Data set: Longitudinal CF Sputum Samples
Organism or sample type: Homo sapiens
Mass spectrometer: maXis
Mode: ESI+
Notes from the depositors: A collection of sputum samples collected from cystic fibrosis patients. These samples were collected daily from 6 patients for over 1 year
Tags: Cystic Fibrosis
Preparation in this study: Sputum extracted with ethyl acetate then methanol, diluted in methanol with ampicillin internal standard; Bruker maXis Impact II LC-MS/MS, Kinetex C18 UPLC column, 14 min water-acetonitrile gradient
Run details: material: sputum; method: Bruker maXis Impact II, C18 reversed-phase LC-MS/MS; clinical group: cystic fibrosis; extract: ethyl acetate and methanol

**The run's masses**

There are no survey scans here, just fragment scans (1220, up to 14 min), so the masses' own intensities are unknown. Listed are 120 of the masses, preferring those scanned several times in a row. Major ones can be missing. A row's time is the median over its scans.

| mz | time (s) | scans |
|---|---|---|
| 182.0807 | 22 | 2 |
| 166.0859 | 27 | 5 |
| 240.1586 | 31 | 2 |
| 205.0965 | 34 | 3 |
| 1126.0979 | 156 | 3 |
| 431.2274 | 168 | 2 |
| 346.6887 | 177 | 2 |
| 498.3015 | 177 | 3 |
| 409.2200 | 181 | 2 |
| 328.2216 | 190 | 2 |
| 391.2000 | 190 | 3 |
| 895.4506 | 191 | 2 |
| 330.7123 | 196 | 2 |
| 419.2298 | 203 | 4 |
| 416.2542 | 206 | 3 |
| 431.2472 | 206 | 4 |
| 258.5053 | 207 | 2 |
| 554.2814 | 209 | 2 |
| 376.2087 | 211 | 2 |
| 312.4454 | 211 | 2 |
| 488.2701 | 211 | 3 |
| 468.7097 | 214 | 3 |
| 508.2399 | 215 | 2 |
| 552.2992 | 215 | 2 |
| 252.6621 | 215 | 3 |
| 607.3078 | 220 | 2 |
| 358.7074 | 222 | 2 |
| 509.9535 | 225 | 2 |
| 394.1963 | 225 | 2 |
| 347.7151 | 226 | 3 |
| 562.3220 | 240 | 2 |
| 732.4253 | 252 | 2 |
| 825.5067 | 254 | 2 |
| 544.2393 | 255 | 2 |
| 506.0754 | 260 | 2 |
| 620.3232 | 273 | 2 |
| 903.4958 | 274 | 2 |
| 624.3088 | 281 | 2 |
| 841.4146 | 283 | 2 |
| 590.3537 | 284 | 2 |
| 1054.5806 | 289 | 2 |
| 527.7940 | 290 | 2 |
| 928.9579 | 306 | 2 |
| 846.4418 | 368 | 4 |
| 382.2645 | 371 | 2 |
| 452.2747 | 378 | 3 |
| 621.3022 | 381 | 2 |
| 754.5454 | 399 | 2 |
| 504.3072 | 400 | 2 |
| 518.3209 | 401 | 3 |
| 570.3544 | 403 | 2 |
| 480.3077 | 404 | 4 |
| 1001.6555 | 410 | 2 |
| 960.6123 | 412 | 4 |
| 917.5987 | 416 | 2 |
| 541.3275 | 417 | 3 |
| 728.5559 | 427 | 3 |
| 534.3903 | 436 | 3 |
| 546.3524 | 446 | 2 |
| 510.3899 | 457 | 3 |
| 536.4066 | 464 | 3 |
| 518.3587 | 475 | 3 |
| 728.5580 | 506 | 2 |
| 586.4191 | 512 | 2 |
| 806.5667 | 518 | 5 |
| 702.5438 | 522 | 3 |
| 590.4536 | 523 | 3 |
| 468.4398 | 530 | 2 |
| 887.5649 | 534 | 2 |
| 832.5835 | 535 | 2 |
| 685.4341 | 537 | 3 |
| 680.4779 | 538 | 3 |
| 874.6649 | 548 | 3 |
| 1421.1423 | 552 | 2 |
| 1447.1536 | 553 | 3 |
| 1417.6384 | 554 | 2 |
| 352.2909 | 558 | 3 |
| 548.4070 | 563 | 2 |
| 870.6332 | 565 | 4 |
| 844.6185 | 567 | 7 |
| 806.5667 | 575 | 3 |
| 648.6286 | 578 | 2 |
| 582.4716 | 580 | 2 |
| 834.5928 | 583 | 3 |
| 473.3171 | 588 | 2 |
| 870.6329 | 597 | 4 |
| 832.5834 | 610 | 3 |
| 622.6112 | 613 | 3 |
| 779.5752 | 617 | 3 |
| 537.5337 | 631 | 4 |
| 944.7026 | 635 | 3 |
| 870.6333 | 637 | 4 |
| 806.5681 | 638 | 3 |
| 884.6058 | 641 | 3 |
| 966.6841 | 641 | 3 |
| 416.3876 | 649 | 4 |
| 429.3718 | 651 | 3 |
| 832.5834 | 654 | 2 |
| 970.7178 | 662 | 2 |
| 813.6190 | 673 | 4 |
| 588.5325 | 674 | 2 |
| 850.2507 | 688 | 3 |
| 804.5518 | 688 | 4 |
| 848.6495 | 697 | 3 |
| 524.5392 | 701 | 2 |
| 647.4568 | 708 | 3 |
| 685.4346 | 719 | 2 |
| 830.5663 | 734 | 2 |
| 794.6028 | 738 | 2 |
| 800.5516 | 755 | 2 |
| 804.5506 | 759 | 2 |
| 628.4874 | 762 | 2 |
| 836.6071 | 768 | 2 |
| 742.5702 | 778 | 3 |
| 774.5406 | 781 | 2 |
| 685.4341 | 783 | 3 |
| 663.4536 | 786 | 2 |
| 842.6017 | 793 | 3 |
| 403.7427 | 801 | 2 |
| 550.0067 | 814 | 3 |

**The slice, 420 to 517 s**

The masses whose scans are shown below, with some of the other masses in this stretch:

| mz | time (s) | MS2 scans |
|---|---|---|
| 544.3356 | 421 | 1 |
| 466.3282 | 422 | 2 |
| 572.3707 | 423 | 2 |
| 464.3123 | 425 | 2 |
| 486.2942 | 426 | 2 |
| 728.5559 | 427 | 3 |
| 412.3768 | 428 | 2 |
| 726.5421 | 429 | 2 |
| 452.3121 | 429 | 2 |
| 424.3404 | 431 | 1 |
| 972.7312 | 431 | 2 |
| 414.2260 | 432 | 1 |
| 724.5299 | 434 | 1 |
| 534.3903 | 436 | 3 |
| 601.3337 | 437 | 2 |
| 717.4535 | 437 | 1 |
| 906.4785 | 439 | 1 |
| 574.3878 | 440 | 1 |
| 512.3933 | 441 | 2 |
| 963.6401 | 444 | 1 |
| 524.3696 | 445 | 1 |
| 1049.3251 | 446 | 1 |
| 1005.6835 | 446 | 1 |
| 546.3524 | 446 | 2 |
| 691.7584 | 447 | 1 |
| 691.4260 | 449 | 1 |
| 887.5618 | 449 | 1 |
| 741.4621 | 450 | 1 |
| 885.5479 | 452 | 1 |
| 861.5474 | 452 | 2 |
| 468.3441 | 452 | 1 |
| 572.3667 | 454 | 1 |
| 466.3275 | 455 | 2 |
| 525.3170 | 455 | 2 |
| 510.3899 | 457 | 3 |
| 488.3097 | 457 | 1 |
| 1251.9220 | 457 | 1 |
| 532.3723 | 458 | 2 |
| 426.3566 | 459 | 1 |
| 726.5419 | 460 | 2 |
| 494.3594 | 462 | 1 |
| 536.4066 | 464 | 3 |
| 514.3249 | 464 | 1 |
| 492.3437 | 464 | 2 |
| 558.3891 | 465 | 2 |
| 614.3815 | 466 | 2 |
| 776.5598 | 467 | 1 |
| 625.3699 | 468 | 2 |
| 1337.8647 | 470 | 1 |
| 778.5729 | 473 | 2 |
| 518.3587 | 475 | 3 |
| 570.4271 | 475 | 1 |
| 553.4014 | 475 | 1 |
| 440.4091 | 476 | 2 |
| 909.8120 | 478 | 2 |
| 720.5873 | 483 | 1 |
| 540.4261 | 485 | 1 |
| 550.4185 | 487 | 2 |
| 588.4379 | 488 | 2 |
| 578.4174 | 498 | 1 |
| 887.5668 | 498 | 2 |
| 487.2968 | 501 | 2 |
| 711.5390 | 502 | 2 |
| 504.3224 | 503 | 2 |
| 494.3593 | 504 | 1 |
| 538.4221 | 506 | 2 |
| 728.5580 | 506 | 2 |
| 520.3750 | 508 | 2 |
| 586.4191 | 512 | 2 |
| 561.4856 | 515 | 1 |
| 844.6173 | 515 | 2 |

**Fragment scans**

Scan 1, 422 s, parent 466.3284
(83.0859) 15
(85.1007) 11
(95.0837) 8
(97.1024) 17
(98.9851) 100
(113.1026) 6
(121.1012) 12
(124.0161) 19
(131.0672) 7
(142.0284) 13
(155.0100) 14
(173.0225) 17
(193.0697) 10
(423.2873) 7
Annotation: Best ion formula, uncertain: C23H49NO6P+.

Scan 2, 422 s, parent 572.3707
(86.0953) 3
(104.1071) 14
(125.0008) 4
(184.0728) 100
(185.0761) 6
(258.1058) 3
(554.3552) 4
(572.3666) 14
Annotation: Level 3: LPC 22:4 | C30H54NO7P | [M+H]+.
Annotated peaks: 104.1071 C5H14NO+; 184.0728 C5H15NO4P+; 572.3666 C30H55NO7P+ precursor

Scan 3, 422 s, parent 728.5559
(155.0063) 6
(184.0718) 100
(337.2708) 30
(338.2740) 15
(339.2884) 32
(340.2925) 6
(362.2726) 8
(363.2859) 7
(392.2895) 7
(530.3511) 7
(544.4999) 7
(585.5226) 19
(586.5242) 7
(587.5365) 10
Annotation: Best ion formula, uncertain: C41H79NO7P+. (p = 0.61).
Annotated peaks: 184.0718 C5H15NO4P+; 339.2884 C21H39O3+; 585.5226 C39H69O3+; 587.5365 C39H71O3+

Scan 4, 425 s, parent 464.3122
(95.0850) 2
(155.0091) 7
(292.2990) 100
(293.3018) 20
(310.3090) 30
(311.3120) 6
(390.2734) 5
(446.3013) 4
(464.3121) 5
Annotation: C23H46NO6P, seen as [M+H]+: LPE O-18:2.
Annotated peaks: 155.0091 C3H8O5P+; 292.2990 C20H38N+; 310.3090 C20H40NO+; 446.3013 C23H45NO5P+; 464.3121 C23H47NO6P+ precursor

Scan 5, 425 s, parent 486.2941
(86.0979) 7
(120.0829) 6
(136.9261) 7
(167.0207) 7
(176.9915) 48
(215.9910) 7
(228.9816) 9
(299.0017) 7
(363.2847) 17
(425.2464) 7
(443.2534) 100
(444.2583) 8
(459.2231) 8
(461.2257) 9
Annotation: Appears at about the same time as scan 4, and the two masses fit one molecule, C23H46NO6P, as [M+H]+ there and [M+Na]+ here. The ion is then C23H46NNaO6P+.

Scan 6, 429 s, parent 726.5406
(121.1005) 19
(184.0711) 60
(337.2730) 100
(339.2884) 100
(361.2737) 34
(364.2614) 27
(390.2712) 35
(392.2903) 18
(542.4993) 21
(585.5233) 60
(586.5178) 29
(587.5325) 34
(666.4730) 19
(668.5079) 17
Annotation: Ion formula C41H77NO7P+; adduct and structure open. (p = 0.91).
Annotated peaks: 121.1005 C9H13+; 337.2730 C21H37O3+; 339.2884 C21H39O3+; 364.2614 C25H34NO+; 392.2903 C20H43NO4P+; 585.5233 C39H69O3+; 586.5178 C38H68NO3+

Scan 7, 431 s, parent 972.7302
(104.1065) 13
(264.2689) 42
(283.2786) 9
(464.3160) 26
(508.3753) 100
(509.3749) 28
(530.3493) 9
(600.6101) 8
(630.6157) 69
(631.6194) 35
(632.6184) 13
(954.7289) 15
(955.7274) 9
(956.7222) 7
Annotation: Lipid Hex2Cer 42:2;O2 (C54H101NO13, [M+H]+); chains and positions are not fixed. (p = 0.93).
Annotated peaks: 104.1065 C5H14NO+; 508.3753 C33H50NO3+; 509.3749 C37H49O+; 630.6157 C42H80NO2+

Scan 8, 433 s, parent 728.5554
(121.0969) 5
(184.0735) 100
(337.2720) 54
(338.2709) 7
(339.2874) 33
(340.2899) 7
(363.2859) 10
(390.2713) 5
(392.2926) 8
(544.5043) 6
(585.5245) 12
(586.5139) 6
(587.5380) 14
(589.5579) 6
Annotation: Ion formula C41H79NO7P+; adduct and structure open. (p = 1.00).
Annotated peaks: 184.0735 C5H15NO4P+; 337.2720 C21H37O3+; 339.2874 C21H39O3+; 392.2926 C27H38NO+; 587.5380 C39H71O3+

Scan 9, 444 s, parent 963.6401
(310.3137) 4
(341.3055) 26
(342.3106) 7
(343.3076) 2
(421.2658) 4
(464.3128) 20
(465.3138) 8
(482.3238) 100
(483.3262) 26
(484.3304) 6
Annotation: Ion formula C46H97N2O14P2+; adduct and structure open. (p = 0.95). Likely class: Glycerophospholipids.
Annotated peaks: 341.3055 C24H39N+•

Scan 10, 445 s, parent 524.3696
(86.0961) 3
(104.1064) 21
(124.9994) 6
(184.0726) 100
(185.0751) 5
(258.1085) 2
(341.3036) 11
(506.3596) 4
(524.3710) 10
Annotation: [M+H]+ of LPC 18:0, C26H54NO7P (rule-based lipid annotation).
Annotated peaks: 104.1064 C5H14NO+; 124.9994 C2H6O4P+; 184.0726 C5H15NO4P+; 341.3036 C21H41O3+; 506.3596 C26H53NO6P+; 524.3710 C26H55NO7P+ precursor

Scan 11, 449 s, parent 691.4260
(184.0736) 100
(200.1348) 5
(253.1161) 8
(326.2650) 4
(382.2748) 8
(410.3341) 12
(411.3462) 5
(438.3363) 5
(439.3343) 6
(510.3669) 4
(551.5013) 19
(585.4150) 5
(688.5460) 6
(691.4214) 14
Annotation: A weak lead: PS 28:3, C34H60NO10P, [M+NH4]+. This scan alone may not settle the call. (p = 0.69).
Annotated peaks: 184.0736 C5H15NO4P+; 411.3462 C25H47O4+; 691.4214 C34H64N2O10P+ precursor

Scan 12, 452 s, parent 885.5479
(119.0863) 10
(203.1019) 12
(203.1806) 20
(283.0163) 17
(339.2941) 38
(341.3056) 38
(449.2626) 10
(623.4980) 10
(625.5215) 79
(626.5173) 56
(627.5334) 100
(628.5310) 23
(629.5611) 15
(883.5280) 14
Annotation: Best ion formula, uncertain: C47H82O13P+. This scan alone may not settle the call.

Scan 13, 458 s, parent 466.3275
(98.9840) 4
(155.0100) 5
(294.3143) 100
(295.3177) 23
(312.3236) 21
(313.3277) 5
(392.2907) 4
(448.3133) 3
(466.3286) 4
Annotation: Ion C23H49NO6P+, likely [M+H]+ of C23H48NO6P; structure open. (p = 0.98).
Ranked candidates for C23H48NO6P [M+H]+: CCCCCCCCC=CCCCCCCCCNCCOP(=O)(O)OCC(O)CO (in silico), p=9%; not listed, p=91%
Annotated peaks: 98.9840 H4O4P+; 155.0100 C3H8O5P+; 294.3143 C20H40N+; 466.3286 C23H49NO6P+ precursor

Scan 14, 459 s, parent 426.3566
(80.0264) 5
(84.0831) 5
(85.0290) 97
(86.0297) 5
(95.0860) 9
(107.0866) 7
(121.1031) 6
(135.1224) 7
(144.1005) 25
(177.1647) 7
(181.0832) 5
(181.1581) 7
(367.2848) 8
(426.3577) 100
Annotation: Lipid: CAR 18:1 (C25H47NO4, [M+H]+).
Annotated peaks: 85.0290 C4H5O2+; 95.0860 C7H11+; 144.1005 C7H14NO2+; 181.1581 C12H21O+; 426.3577 C25H48NO4+ precursor

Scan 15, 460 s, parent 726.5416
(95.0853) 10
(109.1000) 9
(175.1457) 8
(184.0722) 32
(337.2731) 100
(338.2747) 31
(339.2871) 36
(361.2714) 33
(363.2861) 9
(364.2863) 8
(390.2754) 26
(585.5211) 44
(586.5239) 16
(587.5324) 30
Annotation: Ion formula C41H77NO7P+; adduct and structure open. (p = 0.99).
Annotated peaks: 95.0853 C7H11+; 109.1000 C8H13+; 184.0722 C5H15NO4P+; 337.2731 C21H37O3+; 361.2714 C23H37O3+; 390.2754 C20H41NO4P+; 585.5211 C39H69O3+

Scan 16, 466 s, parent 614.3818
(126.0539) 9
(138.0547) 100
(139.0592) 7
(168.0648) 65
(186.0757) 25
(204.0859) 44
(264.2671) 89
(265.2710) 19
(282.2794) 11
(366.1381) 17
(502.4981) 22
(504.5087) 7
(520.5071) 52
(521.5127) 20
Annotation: Low-mass fragments fit 168.0648 C8H10NO3+, 138.0547 C7H8NO2+. Formula candidates: C39H52NO5+ 0.37.

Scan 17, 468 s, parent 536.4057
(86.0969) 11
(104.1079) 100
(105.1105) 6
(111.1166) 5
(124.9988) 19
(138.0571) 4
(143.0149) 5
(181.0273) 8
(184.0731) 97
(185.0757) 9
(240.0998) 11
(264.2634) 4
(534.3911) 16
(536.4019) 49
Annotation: Ion formula C28H59NO6P+; adduct and structure open. This scan alone may not settle the call. (p = 0.98).
Annotated peaks: 86.0969 C5H12N+; 111.1166 C8H15+; 124.9988 C2H6O4P+; 184.0731 C5H15NO4P+; 536.4019 C28H59NO6P+ precursor

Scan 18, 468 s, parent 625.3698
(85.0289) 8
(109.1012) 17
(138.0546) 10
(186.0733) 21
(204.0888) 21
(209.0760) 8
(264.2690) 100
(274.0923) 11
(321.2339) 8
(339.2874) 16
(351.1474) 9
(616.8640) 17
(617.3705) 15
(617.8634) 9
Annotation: Low-mass fragments fit 138.0546 C7H8NO2+, 109.1012 C8H13+.

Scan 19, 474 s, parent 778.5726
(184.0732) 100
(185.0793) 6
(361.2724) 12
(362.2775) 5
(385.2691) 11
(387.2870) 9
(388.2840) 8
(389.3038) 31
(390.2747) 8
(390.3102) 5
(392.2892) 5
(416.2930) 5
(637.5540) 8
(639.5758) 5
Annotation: Ion formula C45H81NO7P+; adduct and structure open. (p = 0.96).
Annotated peaks: 184.0732 C5H15NO4P+; 361.2724 C23H37O3+; 385.2691 C18H42O6P+; 387.2870 C25H39O3+; 388.2840 C24H38NO3+; 389.3038 C25H41O3+; 390.2747 C20H41NO4P+; 416.2930 C29H38NO+; 637.5540 C43H73O3+

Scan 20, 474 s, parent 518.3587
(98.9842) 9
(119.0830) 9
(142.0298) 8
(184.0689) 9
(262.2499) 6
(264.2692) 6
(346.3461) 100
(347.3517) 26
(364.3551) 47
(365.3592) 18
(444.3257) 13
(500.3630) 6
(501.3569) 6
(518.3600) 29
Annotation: Ion C27H53NO6P+, likely [M+H]+ of C27H52NO6P; structure open. (p = 0.87).
Annotated peaks: 98.9842 H4O4P+; 346.3461 C24H44N+; 364.3551 C24H46NO+; 518.3600 C27H53NO6P+ precursor

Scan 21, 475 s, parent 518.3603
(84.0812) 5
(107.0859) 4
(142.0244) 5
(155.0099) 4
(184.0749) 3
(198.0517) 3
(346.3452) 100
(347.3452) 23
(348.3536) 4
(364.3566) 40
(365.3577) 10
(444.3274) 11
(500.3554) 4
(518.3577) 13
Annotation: Ion C27H53NO6P+, likely [M+H]+ of C27H52NO6P; structure open. (p = 0.89). Likely class: Glycerophospholipids.
Annotated peaks: 84.0812 C5H10N+; 346.3452 C24H44N+; 364.3566 C24H46NO+; 518.3577 C27H53NO6P+ precursor

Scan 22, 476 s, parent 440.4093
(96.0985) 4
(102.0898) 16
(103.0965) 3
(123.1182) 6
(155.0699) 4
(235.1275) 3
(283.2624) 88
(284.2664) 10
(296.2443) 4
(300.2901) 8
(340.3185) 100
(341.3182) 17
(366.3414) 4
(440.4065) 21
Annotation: Best ion formula, uncertain: C27H54NO3+. This scan alone may not settle the call.

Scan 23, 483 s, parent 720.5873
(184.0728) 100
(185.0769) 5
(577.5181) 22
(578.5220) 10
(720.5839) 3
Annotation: ether phosphatidylcholine; PC O-32:0; C40H82NO7P; [M+H]+.
Annotated peaks: 184.0728 C5H15NO4P+; 577.5181 C37H69O4+; 720.5839 C40H83NO7P+ precursor

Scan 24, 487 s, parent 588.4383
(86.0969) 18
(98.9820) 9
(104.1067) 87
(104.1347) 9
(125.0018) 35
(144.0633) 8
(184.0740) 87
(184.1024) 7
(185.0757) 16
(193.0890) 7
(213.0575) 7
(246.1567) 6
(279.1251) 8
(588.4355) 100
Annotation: Ion formula C32H63NO6P+; adduct and structure open. This scan alone may not settle the call. (p = 0.96).
Annotated peaks: 86.0969 C5H12N+; 104.1067 C5H14NO+; 588.4355 C32H63NO6P+ precursor

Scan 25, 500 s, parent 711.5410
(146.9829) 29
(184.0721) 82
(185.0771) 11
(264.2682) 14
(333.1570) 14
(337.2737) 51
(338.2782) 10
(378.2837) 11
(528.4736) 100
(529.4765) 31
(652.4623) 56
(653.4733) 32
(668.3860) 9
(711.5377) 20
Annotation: Best ion formula, uncertain: C40H76N2O6P+. This scan alone may not settle the call.

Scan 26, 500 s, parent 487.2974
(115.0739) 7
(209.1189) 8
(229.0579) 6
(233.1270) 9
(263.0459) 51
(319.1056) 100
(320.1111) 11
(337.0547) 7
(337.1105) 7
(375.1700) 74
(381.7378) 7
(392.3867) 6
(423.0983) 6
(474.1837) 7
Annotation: Best ion formula, uncertain: C29H44O4P+. This scan alone may not settle the call. (p = 0.74).
Annotated peaks: 263.0459 C13H12O4P+; 375.1700 C21H28O4P+

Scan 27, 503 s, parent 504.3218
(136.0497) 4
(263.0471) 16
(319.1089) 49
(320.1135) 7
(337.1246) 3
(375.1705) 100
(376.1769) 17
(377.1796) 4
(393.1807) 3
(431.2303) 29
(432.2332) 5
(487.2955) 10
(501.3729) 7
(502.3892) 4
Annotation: Tentatively CC(C)(C)c1cc2c(c(C(C)(C)C)c1)OP(=O)(O)Oc1c(cc(C(C)(C)C)cc1C(C)(C)C)C2 (C29H43O4P, [M+NH4]+). (p = 0.60).
Ranked candidates for C29H43O4P [M+NH4]+: CC(C)(C)c1cc2c(c(C(C)(C)C)c1)OP(=O)(O)Oc1c(cc(C(C)(C)C)cc1C(C)(C)C)C2, p=60%; not listed, p=40%
Annotated peaks: 319.1089 C17H20O4P+; 375.1705 C21H28O4P+; 487.2955 C29H44O4P+

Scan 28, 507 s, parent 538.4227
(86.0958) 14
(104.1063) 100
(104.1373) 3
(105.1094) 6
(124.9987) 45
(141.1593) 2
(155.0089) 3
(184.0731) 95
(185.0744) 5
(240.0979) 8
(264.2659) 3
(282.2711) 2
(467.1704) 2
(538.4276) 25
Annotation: A weak lead: LPC O-20:0, C28H60NO6P, [M+H]+. (p = 0.67).
Annotated peaks: 86.0958 C5H12N+; 104.1063 C5H14NO+; 124.9987 C2H6O4P+; 184.0731 C5H15NO4P+; 240.0979 C8H19NO5P+; 538.4276 C28H61NO6P+ precursor

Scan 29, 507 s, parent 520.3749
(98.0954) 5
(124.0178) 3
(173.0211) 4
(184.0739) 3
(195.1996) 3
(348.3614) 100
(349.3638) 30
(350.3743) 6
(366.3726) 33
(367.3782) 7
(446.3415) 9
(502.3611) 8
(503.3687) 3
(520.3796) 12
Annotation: Probably LPE O-22:2, C27H54NO6P, as [M+H]+. (p = 0.86).
Annotated peaks: 98.0954 C6H12N+; 348.3614 C24H46N+; 366.3726 C24H48NO+; 520.3796 C27H55NO6P+ precursor

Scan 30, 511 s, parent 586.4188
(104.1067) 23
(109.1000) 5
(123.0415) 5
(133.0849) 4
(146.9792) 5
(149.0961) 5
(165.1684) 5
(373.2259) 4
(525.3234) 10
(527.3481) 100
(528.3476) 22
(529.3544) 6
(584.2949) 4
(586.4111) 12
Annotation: Ion formula C30H62NNaO6P+; adduct and structure open.

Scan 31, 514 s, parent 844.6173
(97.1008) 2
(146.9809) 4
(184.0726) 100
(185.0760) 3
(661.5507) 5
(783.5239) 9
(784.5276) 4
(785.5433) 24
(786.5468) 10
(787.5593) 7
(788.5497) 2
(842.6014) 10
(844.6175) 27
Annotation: Best ion formula, uncertain: C48H88NNaO7P+. (p = 0.52).
Annotated peaks: 785.5433 C45H79NaO7P+; 787.5593 C45H81NaO7P+; 844.6175 C48H88NNaO7P+ precursor

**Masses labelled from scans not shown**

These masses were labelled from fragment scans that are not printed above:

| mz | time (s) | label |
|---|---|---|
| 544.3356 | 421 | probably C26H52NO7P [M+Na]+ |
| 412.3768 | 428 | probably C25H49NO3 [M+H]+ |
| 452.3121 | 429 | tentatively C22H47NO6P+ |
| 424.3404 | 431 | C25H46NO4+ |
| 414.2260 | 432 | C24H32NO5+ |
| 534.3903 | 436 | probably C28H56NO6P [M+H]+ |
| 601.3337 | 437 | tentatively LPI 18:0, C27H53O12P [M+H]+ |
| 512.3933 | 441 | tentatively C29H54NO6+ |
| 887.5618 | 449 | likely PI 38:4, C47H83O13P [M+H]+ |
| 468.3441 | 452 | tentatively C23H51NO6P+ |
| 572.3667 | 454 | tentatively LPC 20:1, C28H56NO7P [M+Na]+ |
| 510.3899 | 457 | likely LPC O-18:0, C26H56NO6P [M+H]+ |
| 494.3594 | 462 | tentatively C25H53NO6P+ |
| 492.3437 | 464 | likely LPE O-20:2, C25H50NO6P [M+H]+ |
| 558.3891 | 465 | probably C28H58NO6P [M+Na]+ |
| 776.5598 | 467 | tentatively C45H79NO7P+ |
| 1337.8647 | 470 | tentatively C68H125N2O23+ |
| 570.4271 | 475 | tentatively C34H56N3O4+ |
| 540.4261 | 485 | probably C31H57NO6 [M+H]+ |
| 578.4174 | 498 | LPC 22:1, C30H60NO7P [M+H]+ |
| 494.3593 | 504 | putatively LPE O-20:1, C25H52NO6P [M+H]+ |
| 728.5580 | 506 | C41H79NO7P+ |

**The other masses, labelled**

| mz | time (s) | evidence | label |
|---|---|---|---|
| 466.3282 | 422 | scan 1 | tentatively C23H49NO6P+ |
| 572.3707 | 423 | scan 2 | LPC 22:4, C30H54NO7P [M+H]+ |
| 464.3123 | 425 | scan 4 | putatively LPE O-18:2, C23H46NO6P [M+H]+ |
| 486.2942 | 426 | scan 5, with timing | probably [M+Na]+ of the molecule that gives 464.3123 (putatively LPE O-18:2) |
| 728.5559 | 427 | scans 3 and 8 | tentatively C41H79NO7P+ |
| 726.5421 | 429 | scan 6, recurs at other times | C41H77NO7P+ (perhaps background, or a peak's tail) |
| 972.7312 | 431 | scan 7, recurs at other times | Hex2Cer 42:2;O2, C54H101NO13 [M+H]+ (perhaps background, or a peak's tail) |
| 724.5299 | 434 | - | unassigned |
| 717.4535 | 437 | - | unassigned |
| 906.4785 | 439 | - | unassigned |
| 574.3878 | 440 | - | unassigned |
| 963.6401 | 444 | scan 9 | C46H97N2O14P2+ |
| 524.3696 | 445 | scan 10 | LPC 18:0, C26H54NO7P [M+H]+ |
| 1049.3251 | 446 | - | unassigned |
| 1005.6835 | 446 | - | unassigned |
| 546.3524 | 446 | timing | probably [M+Na]+ of the molecule that gives 524.3696 (LPC 18:0) |
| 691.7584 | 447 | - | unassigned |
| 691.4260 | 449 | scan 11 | tentatively PS 28:3, C34H60NO10P [M+NH4]+ |
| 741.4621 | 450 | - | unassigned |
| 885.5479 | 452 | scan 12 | tentatively C47H82O13P+ |
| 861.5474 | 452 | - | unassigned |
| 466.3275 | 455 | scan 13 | probably C23H48NO6P [M+H]+ |
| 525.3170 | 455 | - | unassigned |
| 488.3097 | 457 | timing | probably [M+Na]+ of the molecule that gives 466.3275 (C23H48NO6P) |
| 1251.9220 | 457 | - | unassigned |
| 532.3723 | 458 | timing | probably [M+Na]+ of the molecule that gives 510.3899 (likely LPC O-18:0) |
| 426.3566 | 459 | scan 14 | CAR 18:1, C25H47NO4 [M+H]+ |
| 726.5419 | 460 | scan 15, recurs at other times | C41H77NO7P+ (perhaps background, or a peak's tail) |
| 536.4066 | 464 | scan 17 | probably C28H59NO6P+ |
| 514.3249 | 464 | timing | probably [M+Na]+ of the molecule that gives 492.3437 (likely LPE O-20:2) |
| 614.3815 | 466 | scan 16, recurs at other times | unassigned (perhaps background, or a peak's tail) |
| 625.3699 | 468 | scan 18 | unassigned |
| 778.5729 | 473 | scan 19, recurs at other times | C45H81NO7P+ (perhaps background, or a peak's tail) |
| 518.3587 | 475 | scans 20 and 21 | probably C27H52NO6P [M+H]+ |
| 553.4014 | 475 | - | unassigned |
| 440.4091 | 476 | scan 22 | tentatively C27H54NO3+ |
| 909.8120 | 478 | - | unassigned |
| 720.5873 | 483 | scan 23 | PC O-32:0, C40H82NO7P [M+H]+ |
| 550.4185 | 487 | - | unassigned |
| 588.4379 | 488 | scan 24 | probably C32H63NO6P+ |
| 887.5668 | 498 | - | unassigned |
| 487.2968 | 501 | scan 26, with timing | probably [M+H]+ of the molecule that gives 504.3224 (C29H43O4P), usually a lab contaminant |
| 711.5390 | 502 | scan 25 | tentatively C40H76N2O6P+ |
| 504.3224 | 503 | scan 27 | tentatively CC(C)(C)c1cc2c(c(C(C)(C)C)c1)OP(=O)(O)Oc1c(cc(C(C)(C)C)cc1C(C)(C)C)C2, C29H43O4P [M+NH4]+, usually a lab contaminant |
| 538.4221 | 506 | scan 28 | tentatively LPC O-20:0, C28H60NO6P [M+H]+ |
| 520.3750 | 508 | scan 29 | likely LPE O-22:2, C27H54NO6P [M+H]+ |
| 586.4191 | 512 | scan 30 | probably C30H62NNaO6P+ |
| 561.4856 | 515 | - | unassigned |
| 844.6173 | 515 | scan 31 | tentatively C48H88NNaO7P+ |

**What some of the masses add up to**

- At 425 s, 2 masses probably come from one molecule, putatively LPE O-18:2 (C23H46NO6P): 464.3123 [M+H]+ and 486.2942 [M+Na]+.
- At 445 s, 2 masses probably come from one molecule, LPC 18:0 (C26H54NO7P): 524.3696 [M+H]+ and 546.3524 [M+Na]+.
- At 455 s, 2 masses probably come from one molecule, C23H48NO6P: 466.3275 [M+H]+ and 488.3097 [M+Na]+.
- At 457 s, 2 masses probably come from one molecule, likely LPC O-18:0 (C26H56NO6P): 510.3899 [M+H]+ and 532.3723 [M+Na]+.
- At 464 s, 2 masses probably come from one molecule, likely LPE O-20:2 (C25H50NO6P): 492.3437 [M+H]+ and 514.3249 [M+Na]+.
- At 503 s, 2 masses probably come from one molecule, tentatively CC(C)(C)c1cc2c(c(C(C)(C)C)c1)OP(=O)(O)Oc1c(cc(C(C)(C)C)cc1C(C)(C)C)C2 (C29H43O4P), usually a lab contaminant: 504.3224 [M+NH4]+ and 487.2968 [M+H]+.